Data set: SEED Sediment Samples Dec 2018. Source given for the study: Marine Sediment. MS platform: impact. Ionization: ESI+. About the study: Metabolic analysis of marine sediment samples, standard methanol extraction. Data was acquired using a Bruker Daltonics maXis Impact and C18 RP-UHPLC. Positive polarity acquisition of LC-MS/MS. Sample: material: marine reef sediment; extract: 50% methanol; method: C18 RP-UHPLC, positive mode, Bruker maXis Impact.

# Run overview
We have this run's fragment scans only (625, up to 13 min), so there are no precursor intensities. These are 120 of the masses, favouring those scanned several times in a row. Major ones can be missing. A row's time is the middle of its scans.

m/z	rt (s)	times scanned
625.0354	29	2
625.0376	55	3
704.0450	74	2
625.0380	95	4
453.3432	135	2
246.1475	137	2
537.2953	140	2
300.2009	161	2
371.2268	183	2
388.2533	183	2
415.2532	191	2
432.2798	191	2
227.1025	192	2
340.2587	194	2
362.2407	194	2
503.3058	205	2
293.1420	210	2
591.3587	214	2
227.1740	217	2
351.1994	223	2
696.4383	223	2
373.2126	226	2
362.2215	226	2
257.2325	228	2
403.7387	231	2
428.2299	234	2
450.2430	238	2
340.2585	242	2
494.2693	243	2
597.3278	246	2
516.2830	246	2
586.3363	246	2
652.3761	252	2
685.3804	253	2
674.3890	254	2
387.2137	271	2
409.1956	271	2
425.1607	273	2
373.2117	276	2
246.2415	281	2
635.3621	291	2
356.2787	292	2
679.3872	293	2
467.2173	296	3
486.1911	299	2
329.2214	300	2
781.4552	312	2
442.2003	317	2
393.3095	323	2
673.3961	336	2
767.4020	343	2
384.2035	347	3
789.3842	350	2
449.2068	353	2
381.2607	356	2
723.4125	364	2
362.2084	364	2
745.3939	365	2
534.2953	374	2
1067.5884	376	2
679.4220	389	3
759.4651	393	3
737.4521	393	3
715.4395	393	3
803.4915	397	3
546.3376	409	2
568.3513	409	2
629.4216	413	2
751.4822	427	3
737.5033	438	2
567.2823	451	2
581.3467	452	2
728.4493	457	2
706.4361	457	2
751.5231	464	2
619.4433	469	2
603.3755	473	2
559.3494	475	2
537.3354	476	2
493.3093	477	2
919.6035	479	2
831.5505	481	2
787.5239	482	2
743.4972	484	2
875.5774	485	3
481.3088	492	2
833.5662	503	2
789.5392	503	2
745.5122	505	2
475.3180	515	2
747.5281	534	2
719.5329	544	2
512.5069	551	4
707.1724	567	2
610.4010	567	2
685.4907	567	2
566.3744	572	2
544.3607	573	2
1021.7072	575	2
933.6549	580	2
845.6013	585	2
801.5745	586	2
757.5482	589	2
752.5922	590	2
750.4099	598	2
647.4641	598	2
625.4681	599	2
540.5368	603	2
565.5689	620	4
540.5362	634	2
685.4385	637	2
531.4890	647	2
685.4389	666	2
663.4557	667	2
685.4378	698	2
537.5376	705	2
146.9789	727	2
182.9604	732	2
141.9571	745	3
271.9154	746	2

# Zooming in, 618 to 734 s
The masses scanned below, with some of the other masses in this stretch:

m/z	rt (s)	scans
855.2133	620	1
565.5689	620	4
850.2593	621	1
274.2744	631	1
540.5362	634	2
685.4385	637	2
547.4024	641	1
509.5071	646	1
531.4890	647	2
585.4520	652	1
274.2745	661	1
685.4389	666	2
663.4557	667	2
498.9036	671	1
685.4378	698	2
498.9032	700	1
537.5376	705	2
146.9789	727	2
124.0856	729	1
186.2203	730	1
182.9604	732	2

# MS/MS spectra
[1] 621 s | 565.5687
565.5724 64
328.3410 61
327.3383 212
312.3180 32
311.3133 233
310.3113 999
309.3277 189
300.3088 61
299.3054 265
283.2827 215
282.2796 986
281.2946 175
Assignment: Ion formula probably C36H73N2O2+. The call may need more than this one scan.

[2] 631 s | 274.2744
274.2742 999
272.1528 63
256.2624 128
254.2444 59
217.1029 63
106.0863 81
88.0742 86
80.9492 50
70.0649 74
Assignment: Ion C16H36NO2+, likely [M+H]+ of C16H35NO2; structure open.

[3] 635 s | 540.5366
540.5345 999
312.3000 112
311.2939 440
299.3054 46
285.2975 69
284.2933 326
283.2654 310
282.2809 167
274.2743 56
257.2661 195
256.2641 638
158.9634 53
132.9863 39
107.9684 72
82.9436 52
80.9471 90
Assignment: Ion formula probably C34H70NO3+. This scan alone may not settle the call.

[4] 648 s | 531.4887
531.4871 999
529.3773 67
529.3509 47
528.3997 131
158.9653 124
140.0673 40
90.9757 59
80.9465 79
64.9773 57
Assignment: Ion formula probably C32H64N2NaO2+. This ion alone may not settle the call.

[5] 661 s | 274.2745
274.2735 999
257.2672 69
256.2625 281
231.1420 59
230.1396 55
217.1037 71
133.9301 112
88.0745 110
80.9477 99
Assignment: Ion C16H36NO2+, likely [M+H]+ of C16H35NO2; structure open.

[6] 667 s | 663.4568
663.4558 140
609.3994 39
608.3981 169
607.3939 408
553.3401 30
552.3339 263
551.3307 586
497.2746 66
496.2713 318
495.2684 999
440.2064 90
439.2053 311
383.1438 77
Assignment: Ion formula probably C42H64O4P+. This scan alone may not settle the call.

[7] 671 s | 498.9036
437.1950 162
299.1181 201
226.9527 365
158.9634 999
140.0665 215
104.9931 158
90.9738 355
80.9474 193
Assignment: Reads as salt cluster ion. Confidence 0.96.

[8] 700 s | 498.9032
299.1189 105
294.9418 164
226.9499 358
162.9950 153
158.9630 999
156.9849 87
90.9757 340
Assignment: Reads as salt cluster ion. Confidence 0.96.

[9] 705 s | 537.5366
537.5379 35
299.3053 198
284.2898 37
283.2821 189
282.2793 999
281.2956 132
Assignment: [M+H]+ of C34H68N2O2; a weak lead is N-[2-(hexadecanoylamino)ethyl]hexadecanamide, CCCCCCCCCCCCCCCC(=O)NCCNC(=O)CCCCCCCCCCCCCCC or something close to it. Confidence 0.68. Likely class: Fatty Acyls.
Assigned peaks:
- 281.2956 C18H37N2+
- 282.2793 C18H36NO+
- 299.3053 C18H39N2O+
- 537.5379 C34H69N2O2+ precursor

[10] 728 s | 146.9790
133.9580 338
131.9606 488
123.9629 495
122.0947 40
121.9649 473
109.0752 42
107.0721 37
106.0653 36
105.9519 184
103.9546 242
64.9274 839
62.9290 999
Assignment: Reads as inorganic or metal-containing ion. Confidence 0.80.

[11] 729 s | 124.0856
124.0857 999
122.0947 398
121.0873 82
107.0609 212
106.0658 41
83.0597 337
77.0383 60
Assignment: Small ions: 83.0597 C4H7N2+, 77.0383 C6H5+. No confident formula. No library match.

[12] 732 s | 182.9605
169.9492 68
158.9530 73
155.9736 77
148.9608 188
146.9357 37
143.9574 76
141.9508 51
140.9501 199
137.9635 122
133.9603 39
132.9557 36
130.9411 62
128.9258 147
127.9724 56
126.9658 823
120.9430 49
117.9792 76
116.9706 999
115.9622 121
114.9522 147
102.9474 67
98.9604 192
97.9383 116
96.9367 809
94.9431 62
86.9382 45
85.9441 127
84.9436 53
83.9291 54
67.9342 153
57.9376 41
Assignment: Reads as inorganic or metal-containing ion. Confidence 0.80.

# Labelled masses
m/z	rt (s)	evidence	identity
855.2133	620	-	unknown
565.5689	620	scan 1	tentatively C36H73N2O2+
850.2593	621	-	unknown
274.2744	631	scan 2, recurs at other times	probably C16H35NO2 [M+H]+ (perhaps background, or a peak's tail)
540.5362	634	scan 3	tentatively C34H70NO3+
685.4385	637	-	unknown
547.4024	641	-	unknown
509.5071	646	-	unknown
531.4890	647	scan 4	tentatively C32H64N2NaO2+
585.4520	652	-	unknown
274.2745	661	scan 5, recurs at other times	probably C16H35NO2 [M+H]+ (perhaps background, or a peak's tail)
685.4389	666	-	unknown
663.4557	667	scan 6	tentatively C42H64O4P+
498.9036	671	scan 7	probably a salt cluster ion
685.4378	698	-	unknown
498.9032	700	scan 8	probably a salt cluster ion
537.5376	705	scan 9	tentatively N-[2-(hexadecanoylamino)ethyl]hexadecanamide or an isomer, C34H68N2O2 [M+H]+, usually a lab contaminant
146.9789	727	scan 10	probably an inorganic or metal-containing ion
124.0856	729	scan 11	unknown
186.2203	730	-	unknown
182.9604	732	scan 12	probably an inorganic or metal-containing ion